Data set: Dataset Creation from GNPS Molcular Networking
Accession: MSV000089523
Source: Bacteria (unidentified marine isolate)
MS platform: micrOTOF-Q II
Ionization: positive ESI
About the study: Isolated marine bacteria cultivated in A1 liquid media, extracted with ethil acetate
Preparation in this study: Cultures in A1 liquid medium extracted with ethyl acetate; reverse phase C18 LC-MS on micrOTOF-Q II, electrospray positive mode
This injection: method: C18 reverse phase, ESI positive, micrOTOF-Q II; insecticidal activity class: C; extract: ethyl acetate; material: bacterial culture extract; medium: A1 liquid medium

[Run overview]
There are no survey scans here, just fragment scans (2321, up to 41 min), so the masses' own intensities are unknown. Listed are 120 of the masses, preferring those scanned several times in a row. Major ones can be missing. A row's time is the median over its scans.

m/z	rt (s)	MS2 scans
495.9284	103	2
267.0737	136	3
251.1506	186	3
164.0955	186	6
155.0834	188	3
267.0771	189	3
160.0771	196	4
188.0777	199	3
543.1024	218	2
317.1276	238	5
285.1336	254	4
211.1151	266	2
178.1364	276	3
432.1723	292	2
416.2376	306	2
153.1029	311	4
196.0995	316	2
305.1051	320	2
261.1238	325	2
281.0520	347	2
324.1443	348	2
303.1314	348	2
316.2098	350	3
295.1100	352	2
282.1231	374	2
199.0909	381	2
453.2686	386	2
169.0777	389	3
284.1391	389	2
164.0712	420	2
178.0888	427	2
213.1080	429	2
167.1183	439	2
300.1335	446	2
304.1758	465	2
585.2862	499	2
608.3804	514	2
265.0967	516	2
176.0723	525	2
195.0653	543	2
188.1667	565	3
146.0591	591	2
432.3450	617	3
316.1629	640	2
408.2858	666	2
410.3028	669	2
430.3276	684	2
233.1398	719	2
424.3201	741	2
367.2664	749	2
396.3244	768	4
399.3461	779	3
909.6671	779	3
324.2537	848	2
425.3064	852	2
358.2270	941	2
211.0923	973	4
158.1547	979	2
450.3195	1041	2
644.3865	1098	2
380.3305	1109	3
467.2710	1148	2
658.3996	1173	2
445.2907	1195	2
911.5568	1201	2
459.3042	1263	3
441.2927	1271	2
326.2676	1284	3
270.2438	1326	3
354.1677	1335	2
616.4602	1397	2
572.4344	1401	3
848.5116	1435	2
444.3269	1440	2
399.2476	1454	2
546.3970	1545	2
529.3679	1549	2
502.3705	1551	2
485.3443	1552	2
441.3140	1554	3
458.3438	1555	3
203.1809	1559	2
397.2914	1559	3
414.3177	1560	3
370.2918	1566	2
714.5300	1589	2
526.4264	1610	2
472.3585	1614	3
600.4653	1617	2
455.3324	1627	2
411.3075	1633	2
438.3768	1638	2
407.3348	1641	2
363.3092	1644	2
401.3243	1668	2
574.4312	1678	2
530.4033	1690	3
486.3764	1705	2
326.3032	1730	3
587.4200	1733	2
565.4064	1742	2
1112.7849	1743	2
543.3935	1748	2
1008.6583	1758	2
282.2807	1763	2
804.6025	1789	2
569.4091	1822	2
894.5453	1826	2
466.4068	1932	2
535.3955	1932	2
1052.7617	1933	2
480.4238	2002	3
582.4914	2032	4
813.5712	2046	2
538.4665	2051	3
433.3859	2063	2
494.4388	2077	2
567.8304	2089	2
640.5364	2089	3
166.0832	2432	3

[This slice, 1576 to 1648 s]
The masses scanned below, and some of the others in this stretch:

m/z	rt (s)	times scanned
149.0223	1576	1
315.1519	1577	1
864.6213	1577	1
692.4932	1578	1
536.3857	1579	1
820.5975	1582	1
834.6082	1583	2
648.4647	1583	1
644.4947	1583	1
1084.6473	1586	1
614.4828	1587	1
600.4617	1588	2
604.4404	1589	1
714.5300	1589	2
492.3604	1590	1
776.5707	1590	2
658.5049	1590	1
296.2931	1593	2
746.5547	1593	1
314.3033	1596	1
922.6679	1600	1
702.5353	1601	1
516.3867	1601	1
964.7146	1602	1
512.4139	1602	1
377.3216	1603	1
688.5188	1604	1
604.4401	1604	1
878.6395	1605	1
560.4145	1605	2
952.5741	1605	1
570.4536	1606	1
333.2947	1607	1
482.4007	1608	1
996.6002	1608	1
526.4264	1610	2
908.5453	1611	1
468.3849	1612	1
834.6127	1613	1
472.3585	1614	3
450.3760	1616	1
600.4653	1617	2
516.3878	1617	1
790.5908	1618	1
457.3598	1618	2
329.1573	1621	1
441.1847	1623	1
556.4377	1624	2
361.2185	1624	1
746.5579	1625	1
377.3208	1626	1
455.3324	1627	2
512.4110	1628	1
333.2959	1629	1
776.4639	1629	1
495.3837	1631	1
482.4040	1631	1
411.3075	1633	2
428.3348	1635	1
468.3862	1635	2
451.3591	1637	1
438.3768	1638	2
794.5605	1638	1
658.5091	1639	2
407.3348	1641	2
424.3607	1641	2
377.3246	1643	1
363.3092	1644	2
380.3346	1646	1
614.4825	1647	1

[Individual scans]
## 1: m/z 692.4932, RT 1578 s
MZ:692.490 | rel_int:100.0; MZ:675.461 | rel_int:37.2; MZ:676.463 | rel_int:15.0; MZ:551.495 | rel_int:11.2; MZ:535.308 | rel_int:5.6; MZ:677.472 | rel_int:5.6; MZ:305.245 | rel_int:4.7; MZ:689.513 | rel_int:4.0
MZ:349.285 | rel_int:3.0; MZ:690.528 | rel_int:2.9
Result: Ion formula probably C36H70NO11+. This scan alone may not settle the call.
Peaks: m/z 305.245 C20H33O2+; m/z 349.285 C26H37+; m/z 535.308 C26H47O11+ (C10H23N lost); m/z 551.495 C35H67O4+ (CH3NO7 lost); m/z 675.461 C36H67O11+ (NH3 lost); m/z 692.490 C36H70NO11+ (precursor)

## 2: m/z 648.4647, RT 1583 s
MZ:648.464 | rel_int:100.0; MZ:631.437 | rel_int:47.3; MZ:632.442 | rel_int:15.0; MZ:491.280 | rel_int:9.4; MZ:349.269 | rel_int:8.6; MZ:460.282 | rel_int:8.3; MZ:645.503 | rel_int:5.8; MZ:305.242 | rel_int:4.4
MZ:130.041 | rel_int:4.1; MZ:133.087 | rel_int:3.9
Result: C34H66NO10+; most likely C34H62O10 as [M+NH4]+. No structure assigned. This scan alone may not settle the call.
Ranked candidates for C34H62O10 [M+NH4]+: CCCCCCCCCCc1ccc(OCCOCCOCCOCCOCCOCCOCCOCCOCCO)cc1 (in silico) 13%; CCC(C)(C)c1ccc(OCCOCCOCCOCCOCCOCCOCCOCCOCCO)c(C(C)(C)CC)c1 6%; other 81%
Peaks: m/z 349.269 C22H37O3+; m/z 491.280 C24H43O10+ (C10H23N lost); m/z 631.437 C34H63O10+ (NH3 lost)

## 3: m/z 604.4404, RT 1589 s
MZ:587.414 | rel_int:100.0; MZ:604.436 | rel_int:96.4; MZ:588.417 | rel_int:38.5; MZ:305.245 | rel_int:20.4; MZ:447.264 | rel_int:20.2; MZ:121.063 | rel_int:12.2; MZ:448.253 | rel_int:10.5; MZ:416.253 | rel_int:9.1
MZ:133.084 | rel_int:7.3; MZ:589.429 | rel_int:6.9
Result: Ion formula probably C32H62NO9+.
Ranked candidates for C32H58O9 [M+NH4]+: CCCCCCCCCCc1ccc(OCCOCCOCCOCCOCCOCCOCCOCCO)cc1 (in silico) 16%; other 84%
Peaks: m/z 121.063 C8H9O+; m/z 305.245 C20H33O2+; m/z 448.253 C21H38NO9+ (C11H24 lost); m/z 587.414 C32H59O9+ (NH3 lost); m/z 604.436 C32H62NO9+ (precursor)

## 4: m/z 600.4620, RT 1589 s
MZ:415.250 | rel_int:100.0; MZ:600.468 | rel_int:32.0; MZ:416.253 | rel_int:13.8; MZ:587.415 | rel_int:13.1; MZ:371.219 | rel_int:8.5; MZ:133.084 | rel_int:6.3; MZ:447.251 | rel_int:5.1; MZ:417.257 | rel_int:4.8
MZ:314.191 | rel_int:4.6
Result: Tentative formulas, best first: C37H62NO5+, score 0.60; C32H62N3O7+, score 0.10. Under C37H62NO5+: fragment formulas: 415.250 C25H35O5+, 371.219 C23H31O4+. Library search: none.

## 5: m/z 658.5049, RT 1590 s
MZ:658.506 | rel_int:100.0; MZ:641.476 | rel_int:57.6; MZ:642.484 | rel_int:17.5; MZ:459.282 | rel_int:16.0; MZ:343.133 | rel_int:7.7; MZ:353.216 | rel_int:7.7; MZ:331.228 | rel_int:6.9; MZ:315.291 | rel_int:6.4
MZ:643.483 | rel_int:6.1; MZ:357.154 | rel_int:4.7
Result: Ion formula probably C33H72NO11+. This spectrum alone may not be enough to confirm it.
Ranked candidates for C33H68O11 [M+NH4]+: C13-Alcohol-10-ethoxylate, CCCCCCCCCCCCCOCCOCCOCCOCCOCCOCCOCCOCCOCCOCCO 26%; CC(C)CCCCCCCCCCOCCOCCOCCOCCOCCOCCOCCOCCOCCOCCO 7%; other 67%
Peaks: m/z 353.216 C16H33O8+; m/z 459.282 C20H43O11+ (C13H29N lost); m/z 641.476 C33H69O11+ (NH3 lost); m/z 658.506 C33H72NO11+ (precursor)

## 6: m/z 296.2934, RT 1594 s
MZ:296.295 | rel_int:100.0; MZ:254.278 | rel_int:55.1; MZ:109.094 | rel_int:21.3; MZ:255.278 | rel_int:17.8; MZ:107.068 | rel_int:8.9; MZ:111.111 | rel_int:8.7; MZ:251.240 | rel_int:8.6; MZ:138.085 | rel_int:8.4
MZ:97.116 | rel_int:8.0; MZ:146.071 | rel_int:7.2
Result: Ion formula probably C19H38NO+. Another ion of the same compound would help confirm this.

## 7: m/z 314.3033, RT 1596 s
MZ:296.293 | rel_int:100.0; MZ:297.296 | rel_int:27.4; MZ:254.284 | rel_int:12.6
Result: C19H40NO2+; most likely C19H39NO2 as [M+H]+. No structure assigned.
Peaks: m/z 254.284 C17H36N+ (C2H4O2 lost); m/z 296.293 C19H38NO+ (H2O lost)

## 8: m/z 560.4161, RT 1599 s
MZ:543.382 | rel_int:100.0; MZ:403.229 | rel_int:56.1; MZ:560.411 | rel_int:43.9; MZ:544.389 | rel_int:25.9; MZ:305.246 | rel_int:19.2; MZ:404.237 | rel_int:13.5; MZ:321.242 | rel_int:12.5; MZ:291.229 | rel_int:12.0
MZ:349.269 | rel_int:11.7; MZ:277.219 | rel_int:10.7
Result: C30H58NO8+; most likely C30H54O8 as [M+NH4]+. No structure assigned.
Peaks: m/z 291.229 C19H31O2+; m/z 305.246 C20H33O2+; m/z 403.229 C20H35O8+ (C10H23N lost); m/z 543.382 C30H55O8+ (NH3 lost); m/z 560.411 C30H58NO8+ (precursor)

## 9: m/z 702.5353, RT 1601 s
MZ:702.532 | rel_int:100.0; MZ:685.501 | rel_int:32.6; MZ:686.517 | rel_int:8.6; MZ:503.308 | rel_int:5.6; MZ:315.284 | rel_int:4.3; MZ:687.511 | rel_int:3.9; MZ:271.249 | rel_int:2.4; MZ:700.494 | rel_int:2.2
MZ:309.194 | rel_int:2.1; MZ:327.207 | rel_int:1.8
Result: Mass differences fit NH3 to 685.501. Tentative formulas, best first: C39H77NO7P+, score 0.10. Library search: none.

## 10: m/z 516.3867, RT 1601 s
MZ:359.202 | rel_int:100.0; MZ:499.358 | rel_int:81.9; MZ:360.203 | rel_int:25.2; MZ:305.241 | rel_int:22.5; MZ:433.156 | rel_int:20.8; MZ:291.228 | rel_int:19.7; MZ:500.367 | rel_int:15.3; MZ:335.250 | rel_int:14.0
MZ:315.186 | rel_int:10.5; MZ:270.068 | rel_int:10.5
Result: C28H54NO7+; most likely C28H50O7 as [M+NH4]+. No structure assigned. This scan alone may not settle the call.
Ranked candidates for C28H50O7 [M+NH4]+: CCCCCCCCCCc1ccc(OCCOCCOCCOCCOCCOCCO)cc1 15%; other 85%
Peaks: m/z 359.202 C18H31O7+ (C10H23N lost); m/z 499.358 C28H51O7+ (NH3 lost)

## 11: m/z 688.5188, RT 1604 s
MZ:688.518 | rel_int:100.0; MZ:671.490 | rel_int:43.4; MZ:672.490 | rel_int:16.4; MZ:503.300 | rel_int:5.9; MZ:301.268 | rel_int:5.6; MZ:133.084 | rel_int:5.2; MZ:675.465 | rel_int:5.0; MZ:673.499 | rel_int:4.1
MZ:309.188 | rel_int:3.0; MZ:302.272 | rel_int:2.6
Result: Ion formula probably C34H74NO12+.
Peaks: m/z 133.084 C6H13O3+; m/z 309.188 C14H29O7+; m/z 503.300 C22H47O12+ (C12H27N lost); m/z 671.490 C34H71O12+ (NH3 lost); m/z 688.518 C34H74NO12+ (precursor)

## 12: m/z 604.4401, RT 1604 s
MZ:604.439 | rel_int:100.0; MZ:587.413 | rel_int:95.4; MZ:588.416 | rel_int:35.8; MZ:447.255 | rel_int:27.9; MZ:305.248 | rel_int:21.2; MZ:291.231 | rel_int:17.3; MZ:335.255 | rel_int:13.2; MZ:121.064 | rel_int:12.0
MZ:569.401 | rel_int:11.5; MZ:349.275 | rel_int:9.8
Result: C32H62NO9+; most likely C32H58O9 as [M+NH4]+. No structure assigned.
Peaks: m/z 121.064 C8H9O+; m/z 291.231 C19H31O2+; m/z 305.248 C20H33O2+; m/z 447.255 C22H39O9+ (C10H23N lost); m/z 569.401 C32H57O8+ (H2O + NH3 lost); m/z 587.413 C32H59O9+ (NH3 lost); m/z 604.439 C32H62NO9+ (precursor)

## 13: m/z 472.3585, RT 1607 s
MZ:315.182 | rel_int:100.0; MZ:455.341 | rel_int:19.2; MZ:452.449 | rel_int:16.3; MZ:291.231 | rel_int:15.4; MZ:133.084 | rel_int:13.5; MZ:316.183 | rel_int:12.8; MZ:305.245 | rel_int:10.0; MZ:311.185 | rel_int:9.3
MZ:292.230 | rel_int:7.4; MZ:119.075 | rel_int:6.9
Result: Ion formula probably C26H50NO6+. This scan alone may not settle the call.
Peaks: m/z 315.182 C16H27O6+ (C10H23N lost)

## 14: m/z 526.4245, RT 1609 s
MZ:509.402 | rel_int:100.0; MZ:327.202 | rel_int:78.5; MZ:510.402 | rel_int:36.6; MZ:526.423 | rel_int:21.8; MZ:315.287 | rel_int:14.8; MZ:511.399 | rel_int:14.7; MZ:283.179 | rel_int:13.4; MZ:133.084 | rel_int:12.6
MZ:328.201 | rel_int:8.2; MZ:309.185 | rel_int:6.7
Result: Ion formula probably C27H60NO8+. Likely class: Organooxygen compounds.
Peaks: m/z 327.202 C14H31O8+ (C13H29N lost); m/z 509.402 C27H57O8+ (NH3 lost); m/z 526.423 C27H60NO8+ (precursor)

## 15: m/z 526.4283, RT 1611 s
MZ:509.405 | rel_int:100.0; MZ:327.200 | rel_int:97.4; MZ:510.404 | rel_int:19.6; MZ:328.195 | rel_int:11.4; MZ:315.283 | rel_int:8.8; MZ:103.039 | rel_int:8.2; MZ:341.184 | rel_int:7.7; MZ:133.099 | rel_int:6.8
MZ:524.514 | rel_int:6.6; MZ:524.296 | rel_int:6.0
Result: C27H60NO8+; most likely C27H56O8 as [M+NH4]+. No structure assigned. This scan alone may not settle the call.
Ranked candidates for C27H56O8 [M+NH4]+: CCCCCCCCCCCCCOCCOCCOCCOCCOCCOCCOCCO 17%; CC(C)CCCCCCCCCCOCCOCCOCCOCCOCCOCCOCCO 6%; other 77%
Peaks: m/z 103.039 C4H7O3+; m/z 133.099 C10H13+; m/z 327.200 C14H31O8+ (C13H29N lost); m/z 328.195 C13H30NO8+ (C14H30 lost); m/z 509.405 C27H57O8+ (NH3 lost)

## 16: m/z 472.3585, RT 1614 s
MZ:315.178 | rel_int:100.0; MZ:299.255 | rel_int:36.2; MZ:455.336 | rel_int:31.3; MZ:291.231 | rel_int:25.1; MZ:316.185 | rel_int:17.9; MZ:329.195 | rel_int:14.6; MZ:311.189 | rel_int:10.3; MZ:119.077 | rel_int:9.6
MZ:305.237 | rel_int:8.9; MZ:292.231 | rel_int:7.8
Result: C26H50NO6+; most likely C26H46O6 as [M+NH4]+. No structure assigned.
Peaks: m/z 299.255 C18H35O3+ (C8H15NO3 lost); m/z 315.178 C16H27O6+ (C10H23N lost); m/z 329.195 C17H29O6+ (C9H21N lost); m/z 455.336 C26H47O6+ (NH3 lost)

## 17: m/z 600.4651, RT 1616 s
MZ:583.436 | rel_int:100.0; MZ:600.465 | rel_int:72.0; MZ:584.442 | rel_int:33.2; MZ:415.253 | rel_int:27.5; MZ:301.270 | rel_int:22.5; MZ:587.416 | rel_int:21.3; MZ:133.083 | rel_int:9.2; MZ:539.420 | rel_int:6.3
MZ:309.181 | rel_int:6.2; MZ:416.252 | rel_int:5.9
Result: [M+NH4]+ of C30H62O10; probably Polidocanol, CCCCCCCCCCCCOCCOCCOCCOCCOCCOCCOCCOCCOCCO or a near isomer. Likely class: Organooxygen compounds.
Peaks: m/z 301.270 C18H37O3+; m/z 415.253 C18H39O10+ (C12H27N lost); m/z 416.252 C17H38NO10+ (C13H28 lost); m/z 583.436 C30H63O10+ (NH3 lost); m/z 600.465 C30H66NO10+ (precursor)

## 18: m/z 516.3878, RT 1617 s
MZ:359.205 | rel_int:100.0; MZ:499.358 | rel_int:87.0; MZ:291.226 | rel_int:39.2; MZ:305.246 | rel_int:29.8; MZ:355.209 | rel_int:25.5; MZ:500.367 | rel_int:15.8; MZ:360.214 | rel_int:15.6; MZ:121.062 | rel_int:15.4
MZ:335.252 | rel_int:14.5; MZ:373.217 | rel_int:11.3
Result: C28H54NO7+; most likely C28H50O7 as [M+NH4]+. No structure assigned.
Ranked candidates for C28H50O7 [M+NH4]+: CCCCCCCCCCc1ccc(OCCOCCOCCOCCOCCOCCO)cc1 18%; other 82%
Peaks: m/z 359.205 C18H31O7+ (C10H23N lost); m/z 373.217 C19H33O7+ (C9H21N lost); m/z 499.358 C28H51O7+ (NH3 lost)

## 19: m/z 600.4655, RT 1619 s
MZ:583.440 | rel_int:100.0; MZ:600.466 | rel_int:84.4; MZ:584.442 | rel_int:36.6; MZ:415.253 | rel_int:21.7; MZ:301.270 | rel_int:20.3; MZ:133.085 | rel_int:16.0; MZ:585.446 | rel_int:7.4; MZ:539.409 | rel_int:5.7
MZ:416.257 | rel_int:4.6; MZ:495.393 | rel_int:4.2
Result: [M+NH4]+ of C30H62O10; a weak lead is Polidocanol, CCCCCCCCCCCCOCCOCCOCCOCCOCCOCCOCCOCCOCCO or something close to it.
Peaks: m/z 133.085 C6H13O3+; m/z 301.270 C18H37O3+; m/z 415.253 C18H39O10+ (C12H27N lost); m/z 539.409 C28H59O9+ (C2H7NO lost); m/z 583.440 C30H63O10+ (NH3 lost); m/z 600.466 C30H66NO10+ (precursor)

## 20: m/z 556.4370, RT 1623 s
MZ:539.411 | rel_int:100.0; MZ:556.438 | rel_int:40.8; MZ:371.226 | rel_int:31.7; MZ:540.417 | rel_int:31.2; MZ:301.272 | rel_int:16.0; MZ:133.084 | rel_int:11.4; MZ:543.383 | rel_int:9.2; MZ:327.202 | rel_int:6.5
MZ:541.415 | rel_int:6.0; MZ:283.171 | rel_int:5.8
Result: [M+NH4]+ of C28H58O9; a weak lead is Octaethylene glycol monododecyl ether, CCCCCCCCCCCCOCCOCCOCCOCCOCCOCCOCCOCCO or something close to it. Likely class: Organooxygen compounds.
Peaks: m/z 133.084 C6H13O3+; m/z 301.272 C18H37O3+; m/z 327.202 C14H31O8+; m/z 371.226 C16H35O9+ (C12H27N lost); m/z 539.411 C28H59O9+ (NH3 lost); m/z 556.438 C28H62NO9+ (precursor)

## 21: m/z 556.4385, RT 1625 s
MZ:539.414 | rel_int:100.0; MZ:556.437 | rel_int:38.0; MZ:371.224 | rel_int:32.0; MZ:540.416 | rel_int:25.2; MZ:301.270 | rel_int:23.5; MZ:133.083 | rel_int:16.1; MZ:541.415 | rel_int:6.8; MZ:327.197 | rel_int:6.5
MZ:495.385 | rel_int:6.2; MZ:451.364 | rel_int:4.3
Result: [M+NH4]+ of C28H58O9; a weak lead is Octaethylene glycol monododecyl ether, CCCCCCCCCCCCOCCOCCOCCOCCOCCOCCOCCOCCO or something close to it.
Peaks: m/z 301.270 C18H37O3+; m/z 327.197 C14H31O8+; m/z 371.224 C16H35O9+ (C12H27N lost); m/z 451.364 C24H51O7+ (C4H11NO2 lost); m/z 495.385 C26H55O8+ (C2H7NO lost); m/z 539.414 C28H59O9+ (NH3 lost); m/z 556.437 C28H62NO9+ (precursor)

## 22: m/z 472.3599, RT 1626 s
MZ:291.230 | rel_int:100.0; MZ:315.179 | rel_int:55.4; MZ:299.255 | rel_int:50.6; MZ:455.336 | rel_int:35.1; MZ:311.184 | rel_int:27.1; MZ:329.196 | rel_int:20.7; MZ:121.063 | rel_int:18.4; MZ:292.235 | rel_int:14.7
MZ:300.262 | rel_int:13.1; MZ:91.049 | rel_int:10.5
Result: C26H50NO6+; most likely C26H46O6 as [M+NH4]+. No structure assigned.
Peaks: m/z 121.063 C8H9O+; m/z 299.255 C18H35O3+ (C8H15NO3 lost); m/z 315.179 C16H27O6+ (C10H23N lost); m/z 329.196 C17H29O6+ (C9H21N lost); m/z 455.336 C26H47O6+ (NH3 lost)

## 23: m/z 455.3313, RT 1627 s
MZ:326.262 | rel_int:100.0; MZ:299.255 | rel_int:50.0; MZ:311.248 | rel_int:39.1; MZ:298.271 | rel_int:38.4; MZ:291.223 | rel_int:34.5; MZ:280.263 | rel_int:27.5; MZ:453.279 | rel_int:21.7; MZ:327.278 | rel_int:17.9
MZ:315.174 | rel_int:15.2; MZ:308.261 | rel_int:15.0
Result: Ion formula probably C26H47O6+. Another ion of the same compound would help confirm this.

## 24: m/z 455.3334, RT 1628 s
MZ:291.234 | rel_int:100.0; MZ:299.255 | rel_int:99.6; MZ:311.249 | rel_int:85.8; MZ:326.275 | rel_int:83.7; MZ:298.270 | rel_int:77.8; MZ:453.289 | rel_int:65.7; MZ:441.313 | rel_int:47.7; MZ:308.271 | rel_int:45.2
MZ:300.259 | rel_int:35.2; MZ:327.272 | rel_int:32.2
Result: Ion formula probably C26H47O6+. Another ion of the same compound would help confirm this. Some main peaks are unassigned, so the spectrum may be mixed.

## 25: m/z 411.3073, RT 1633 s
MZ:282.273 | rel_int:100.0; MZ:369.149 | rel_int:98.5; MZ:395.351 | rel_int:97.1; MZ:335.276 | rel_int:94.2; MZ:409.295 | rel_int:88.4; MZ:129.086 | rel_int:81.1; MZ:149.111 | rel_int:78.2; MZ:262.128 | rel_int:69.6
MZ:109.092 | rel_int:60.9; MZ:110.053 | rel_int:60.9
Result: Ion formula probably C24H43O5+. Another ion of the same compound would help confirm this. Some main peaks are unassigned, so the spectrum may be mixed.

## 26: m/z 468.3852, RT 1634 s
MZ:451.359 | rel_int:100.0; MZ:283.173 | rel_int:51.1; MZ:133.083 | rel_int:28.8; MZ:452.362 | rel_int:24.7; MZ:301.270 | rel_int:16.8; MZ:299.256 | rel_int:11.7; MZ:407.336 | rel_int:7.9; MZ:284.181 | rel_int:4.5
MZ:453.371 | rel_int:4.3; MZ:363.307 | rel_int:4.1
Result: Ion formula probably C24H54NO7+. This spectrum alone may not be enough to confirm it.
Peaks: m/z 283.173 C12H27O7+ (C12H27N lost); m/z 363.307 C20H43O5+ (C4H11NO2 lost); m/z 407.336 C22H47O6+ (C2H7NO lost); m/z 451.359 C24H51O7+ (NH3 lost)

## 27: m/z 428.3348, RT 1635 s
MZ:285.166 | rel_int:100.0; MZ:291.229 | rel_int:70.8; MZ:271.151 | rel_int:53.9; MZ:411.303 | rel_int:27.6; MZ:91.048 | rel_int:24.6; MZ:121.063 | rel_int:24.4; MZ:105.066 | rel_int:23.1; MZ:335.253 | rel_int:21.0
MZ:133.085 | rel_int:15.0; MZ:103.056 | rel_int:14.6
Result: C24H46NO5+; most likely C24H42O5 as [M+NH4]+. No structure assigned.
Peaks: m/z 121.063 C8H9O+; m/z 271.151 C14H23O5+ (C10H23N lost); m/z 285.166 C15H25O5+ (C9H21N lost); m/z 335.253 C21H35O3+

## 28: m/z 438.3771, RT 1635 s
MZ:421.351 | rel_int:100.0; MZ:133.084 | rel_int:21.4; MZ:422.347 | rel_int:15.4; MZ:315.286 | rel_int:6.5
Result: C23H52NO6+; most likely C23H48O6 as [M+NH4]+. No structure assigned. This scan alone may not settle the call.
Ranked candidates for C23H48O6 [M+NH4]+: 2-[2-[2-[2-(2-tridecoxyethoxy)ethoxy]ethoxy]ethoxy]ethanol, CCCCCCCCCCCCCOCCOCCOCCOCCOCCO 30%; other 70%
Peaks: m/z 421.351 C23H49O6+ (NH3 lost); m/z 422.347 C22H48NO6+ (CH4 lost)

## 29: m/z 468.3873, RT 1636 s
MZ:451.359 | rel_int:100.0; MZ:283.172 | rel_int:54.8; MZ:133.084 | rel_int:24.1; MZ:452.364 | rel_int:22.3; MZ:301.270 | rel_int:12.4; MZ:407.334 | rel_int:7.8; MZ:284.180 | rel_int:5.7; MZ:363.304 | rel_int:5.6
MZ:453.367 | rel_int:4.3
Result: [M+NH4]+ of C24H50O7; a weak lead is Hexaethylene glycol monododecyl ether, CCCCCCCCCCCCOCCOCCOCCOCCOCCOCCO or something close to it. Likely class: Organooxygen compounds.
Peaks: m/z 283.172 C12H27O7+ (C12H27N lost); m/z 407.334 C22H47O6+ (C2H7NO lost); m/z 451.359 C24H51O7+ (NH3 lost)

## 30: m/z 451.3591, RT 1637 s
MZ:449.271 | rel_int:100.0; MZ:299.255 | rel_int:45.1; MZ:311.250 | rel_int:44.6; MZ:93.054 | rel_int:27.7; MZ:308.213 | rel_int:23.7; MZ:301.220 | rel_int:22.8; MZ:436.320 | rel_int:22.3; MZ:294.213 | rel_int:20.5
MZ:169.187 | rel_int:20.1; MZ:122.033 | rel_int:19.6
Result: Comes out with scan 29, and together they fit one molecule, C24H50O7, as [M+NH4]+ there and [M+H]+ here. So this ion is probably C24H51O7+.

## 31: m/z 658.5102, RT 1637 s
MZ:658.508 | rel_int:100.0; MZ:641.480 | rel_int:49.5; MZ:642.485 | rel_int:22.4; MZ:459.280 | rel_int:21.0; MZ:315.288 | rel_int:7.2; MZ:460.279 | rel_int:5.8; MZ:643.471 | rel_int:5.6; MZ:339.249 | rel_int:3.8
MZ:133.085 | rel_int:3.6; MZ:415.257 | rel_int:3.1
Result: [M+NH4]+ of C33H68O11; a weak lead is C13-Alcohol-10-ethoxylate, CCCCCCCCCCCCCOCCOCCOCCOCCOCCOCCOCCOCCOCCOCCO or something close to it. Likely class: Organooxygen compounds.
Ranked candidates for C33H68O11 [M+NH4]+: C13-Alcohol-10-ethoxylate, CCCCCCCCCCCCCOCCOCCOCCOCCOCCOCCOCCOCCOCCOCCO 29%; CC(C)CCCCCCCCCCOCCOCCOCCOCCOCCOCCOCCOCCOCCOCCO 5%; other 66%
Peaks: m/z 133.085 C6H13O3+; m/z 315.288 C19H39O3+; m/z 339.249 C20H35O4+; m/z 459.280 C20H43O11+ (C13H29N lost); m/z 641.480 C33H69O11+ (NH3 lost); m/z 658.508 C33H72NO11+ (precursor)

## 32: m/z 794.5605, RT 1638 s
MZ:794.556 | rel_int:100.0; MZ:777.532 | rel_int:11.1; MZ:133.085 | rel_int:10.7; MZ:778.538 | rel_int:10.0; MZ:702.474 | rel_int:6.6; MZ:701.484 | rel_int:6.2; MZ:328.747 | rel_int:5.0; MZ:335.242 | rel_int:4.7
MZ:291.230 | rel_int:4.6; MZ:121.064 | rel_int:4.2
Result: Mass differences fit NH3 to 777.532. No confident formula. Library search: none.

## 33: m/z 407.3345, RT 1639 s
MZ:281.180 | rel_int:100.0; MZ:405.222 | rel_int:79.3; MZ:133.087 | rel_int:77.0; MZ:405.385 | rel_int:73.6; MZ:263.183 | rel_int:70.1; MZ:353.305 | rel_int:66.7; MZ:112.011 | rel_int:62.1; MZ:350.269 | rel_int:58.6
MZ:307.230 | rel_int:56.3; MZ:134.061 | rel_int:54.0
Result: Ion formula probably C22H47O6+. Another ion of the same compound would help confirm this. Some main peaks are unassigned, so the spectrum may be mixed.

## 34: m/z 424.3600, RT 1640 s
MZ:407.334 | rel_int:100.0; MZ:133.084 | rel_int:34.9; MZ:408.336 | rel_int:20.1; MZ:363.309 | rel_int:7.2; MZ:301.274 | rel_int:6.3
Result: [M+NH4]+ of C22H46O6; a weak lead is Laureth-5, CCCCCCCCCCCCOCCOCCOCCOCCOCCO or something close to it. Likely class: Organooxygen compounds.
Peaks: m/z 363.309 C20H43O5+ (C2H7NO lost); m/z 407.334 C22H47O6+ (NH3 lost)

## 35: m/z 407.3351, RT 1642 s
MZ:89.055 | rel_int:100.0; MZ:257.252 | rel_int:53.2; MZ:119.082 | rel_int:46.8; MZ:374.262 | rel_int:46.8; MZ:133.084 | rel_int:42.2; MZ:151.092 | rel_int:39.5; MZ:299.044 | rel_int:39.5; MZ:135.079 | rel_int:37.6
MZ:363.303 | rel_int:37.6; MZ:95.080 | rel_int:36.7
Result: Appears at about the same time as scan 34, and together they fit one molecule, C22H46O6, as [M+NH4]+ there and [M+H]+ here. That would make the ion C22H47O6+.

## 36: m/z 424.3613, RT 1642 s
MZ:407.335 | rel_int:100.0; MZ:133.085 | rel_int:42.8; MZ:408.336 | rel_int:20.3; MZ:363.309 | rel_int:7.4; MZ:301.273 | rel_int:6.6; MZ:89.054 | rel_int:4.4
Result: [M+NH4]+ of C22H46O6; a weak lead is Laureth-5, CCCCCCCCCCCCOCCOCCOCCOCCOCCO or something close to it. Likely class: Organooxygen compounds.
Peaks: m/z 363.309 C20H43O5+ (C2H7NO lost); m/z 407.335 C22H47O6+ (NH3 lost)

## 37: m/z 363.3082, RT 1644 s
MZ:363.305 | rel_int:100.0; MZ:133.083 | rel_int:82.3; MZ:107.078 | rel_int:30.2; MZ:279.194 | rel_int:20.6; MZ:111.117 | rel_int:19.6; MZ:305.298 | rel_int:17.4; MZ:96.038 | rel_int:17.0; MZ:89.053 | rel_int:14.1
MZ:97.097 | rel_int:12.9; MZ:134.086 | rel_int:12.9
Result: Ion formula probably C20H43O5+. Another ion of the same compound would help confirm this. Some main peaks are unassigned, so the spectrum may be mixed.

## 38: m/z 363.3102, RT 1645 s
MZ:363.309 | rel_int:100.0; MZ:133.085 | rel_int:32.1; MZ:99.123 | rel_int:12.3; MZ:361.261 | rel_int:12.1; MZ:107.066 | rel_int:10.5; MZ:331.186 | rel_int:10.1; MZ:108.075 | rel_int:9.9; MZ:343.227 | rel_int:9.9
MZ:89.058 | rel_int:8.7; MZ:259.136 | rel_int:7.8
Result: Composition C20H43O5+; not identified further. Another ion of the same compound would help confirm this.

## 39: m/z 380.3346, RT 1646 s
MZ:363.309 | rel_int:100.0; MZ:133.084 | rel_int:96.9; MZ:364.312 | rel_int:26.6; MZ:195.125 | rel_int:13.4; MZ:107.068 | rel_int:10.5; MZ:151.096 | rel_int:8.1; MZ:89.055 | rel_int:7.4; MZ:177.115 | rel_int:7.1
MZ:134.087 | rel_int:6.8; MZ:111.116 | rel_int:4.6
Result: [M+NH4]+ of C20H42O5; probably 3,6,9,12-Tetraoxatetracosan-1-ol, CCCCCCCCCCCCOCCOCCOCCOCCO or a near isomer. Likely class: Organooxygen compounds.
Peaks: m/z 107.068 C4H11O3+; m/z 111.116 C8H15+; m/z 151.096 C6H15O4+; m/z 363.309 C20H43O5+ (NH3 lost)

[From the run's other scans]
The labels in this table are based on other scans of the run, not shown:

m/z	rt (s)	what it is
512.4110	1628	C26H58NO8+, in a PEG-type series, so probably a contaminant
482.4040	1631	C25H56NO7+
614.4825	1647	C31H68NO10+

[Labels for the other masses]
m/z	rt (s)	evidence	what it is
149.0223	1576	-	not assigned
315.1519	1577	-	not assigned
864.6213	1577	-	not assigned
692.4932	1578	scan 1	tentatively C36H70NO11+, in a PEG-type series, so probably a contaminant
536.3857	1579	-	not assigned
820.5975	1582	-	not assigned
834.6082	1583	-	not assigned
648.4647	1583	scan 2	probably C34H62O10 [M+NH4]+, in a PEG-type series, so probably a contaminant
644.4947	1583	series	likely an ethoxylated polymer, in a series with steps of C2H4O
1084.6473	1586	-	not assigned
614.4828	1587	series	likely an ethoxylated polymer, in a series with steps of C2H4O
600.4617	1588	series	likely an ethoxylated polymer, in a series with steps of C2H4O
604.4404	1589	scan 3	tentatively C32H62NO9+, in a PEG-type series, so probably a contaminant
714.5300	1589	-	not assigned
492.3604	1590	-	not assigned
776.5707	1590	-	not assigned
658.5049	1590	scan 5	tentatively C33H72NO11+
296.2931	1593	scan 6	tentatively C19H38NO+
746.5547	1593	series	likely an ethoxylated polymer, in a series with steps of C2H4O
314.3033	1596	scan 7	probably C19H39NO2 [M+H]+
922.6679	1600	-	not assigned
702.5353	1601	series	likely an ethoxylated polymer, in a series with steps of C2H4O
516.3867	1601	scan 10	probably C28H50O7 [M+NH4]+
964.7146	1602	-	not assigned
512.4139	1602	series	likely an ethoxylated polymer, in a series with steps of C2H4O
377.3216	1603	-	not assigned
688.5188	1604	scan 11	tentatively C34H74NO12+, in a PEG-type series, so probably a contaminant
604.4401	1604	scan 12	probably C32H58O9 [M+NH4]+, in a PEG-type series, so probably a contaminant
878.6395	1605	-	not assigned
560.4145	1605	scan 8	probably C30H54O8 [M+NH4]+, in a PEG-type series, so probably a contaminant
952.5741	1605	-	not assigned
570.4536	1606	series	likely an ethoxylated polymer, in a series with steps of C2H4O
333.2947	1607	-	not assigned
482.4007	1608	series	likely an ethoxylated polymer, in a series with steps of C2H4O
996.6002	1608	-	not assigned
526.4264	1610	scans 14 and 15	probably C27H56O8 [M+NH4]+, in a PEG-type series, so probably a contaminant
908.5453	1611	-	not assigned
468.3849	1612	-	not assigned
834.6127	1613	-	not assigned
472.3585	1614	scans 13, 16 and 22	probably C26H46O6 [M+NH4]+, in a PEG-type series, so probably a contaminant
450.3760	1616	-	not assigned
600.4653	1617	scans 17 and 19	likely Polidocanol or an isomer, C30H62O10 [M+NH4]+, usually a lab contaminant
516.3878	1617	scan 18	probably C28H50O7 [M+NH4]+, in a PEG-type series, so probably a contaminant
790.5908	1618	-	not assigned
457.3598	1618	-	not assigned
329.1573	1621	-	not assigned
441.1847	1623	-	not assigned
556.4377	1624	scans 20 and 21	tentatively Octaethylene glycol monododecyl ether or an isomer, C28H58O9 [M+NH4]+, usually a lab contaminant
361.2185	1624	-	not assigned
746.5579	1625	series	likely an ethoxylated polymer, in a series with steps of C2H4O
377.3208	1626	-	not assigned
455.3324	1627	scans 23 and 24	tentatively C26H47O6+
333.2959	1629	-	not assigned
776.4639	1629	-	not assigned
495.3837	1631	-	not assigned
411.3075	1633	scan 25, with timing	probably [M+H]+ of the molecule that gives 428.3348 (C24H42O5)
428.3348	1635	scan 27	probably C24H42O5 [M+NH4]+
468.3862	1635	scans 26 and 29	tentatively Hexaethylene glycol monododecyl ether or an isomer, C24H50O7 [M+NH4]+, usually a lab contaminant
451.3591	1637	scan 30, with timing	probably [M+H]+ of the molecule that gives 468.3862 (tentatively Hexaethylene glycol monododecyl ether or an isomer), usually a lab contaminant
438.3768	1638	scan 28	probably C23H48O6 [M+NH4]+, in a PEG-type series, so probably a contaminant
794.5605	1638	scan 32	not assigned
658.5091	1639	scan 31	tentatively C13-Alcohol-10-ethoxylate or an isomer, C33H68O11 [M+NH4]+, usually a lab contaminant
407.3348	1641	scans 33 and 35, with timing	probably [M+H]+ of the molecule that gives 424.3607 (tentatively Laureth-5 or an isomer), usually a lab contaminant
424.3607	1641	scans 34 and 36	tentatively Laureth-5 or an isomer, C22H46O6 [M+NH4]+, usually a lab contaminant
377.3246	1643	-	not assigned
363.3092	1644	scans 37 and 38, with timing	probably [M+H]+ of the molecule that gives 380.3346 (likely 3,6,9,12-Tetraoxatetracosan-1-ol or an isomer), usually a lab contaminant
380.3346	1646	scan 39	likely 3,6,9,12-Tetraoxatetracosan-1-ol or an isomer, C20H42O5 [M+NH4]+, usually a lab contaminant

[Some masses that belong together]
- At 1635 s, 2 masses probably come from one molecule, C24H42O5: 428.3348 [M+NH4]+ and 411.3075 [M+H]+.
- At 1635 s, 2 masses probably come from one molecule, tentatively Hexaethylene glycol monododecyl ether or an isomer (C24H50O7), usually a lab contaminant: 468.3862 [M+NH4]+ and 451.3591 [M+H]+.
- At 1641 s, 2 masses probably come from one molecule, tentatively Laureth-5 or an isomer (C22H46O6), usually a lab contaminant: 424.3607 [M+NH4]+ and 407.3348 [M+H]+.
- At 1646 s, 2 masses probably come from one molecule, likely 3,6,9,12-Tetraoxatetracosan-1-ol or an isomer (C20H42O5), usually a lab contaminant: 380.3346 [M+NH4]+ and 363.3092 [M+H]+.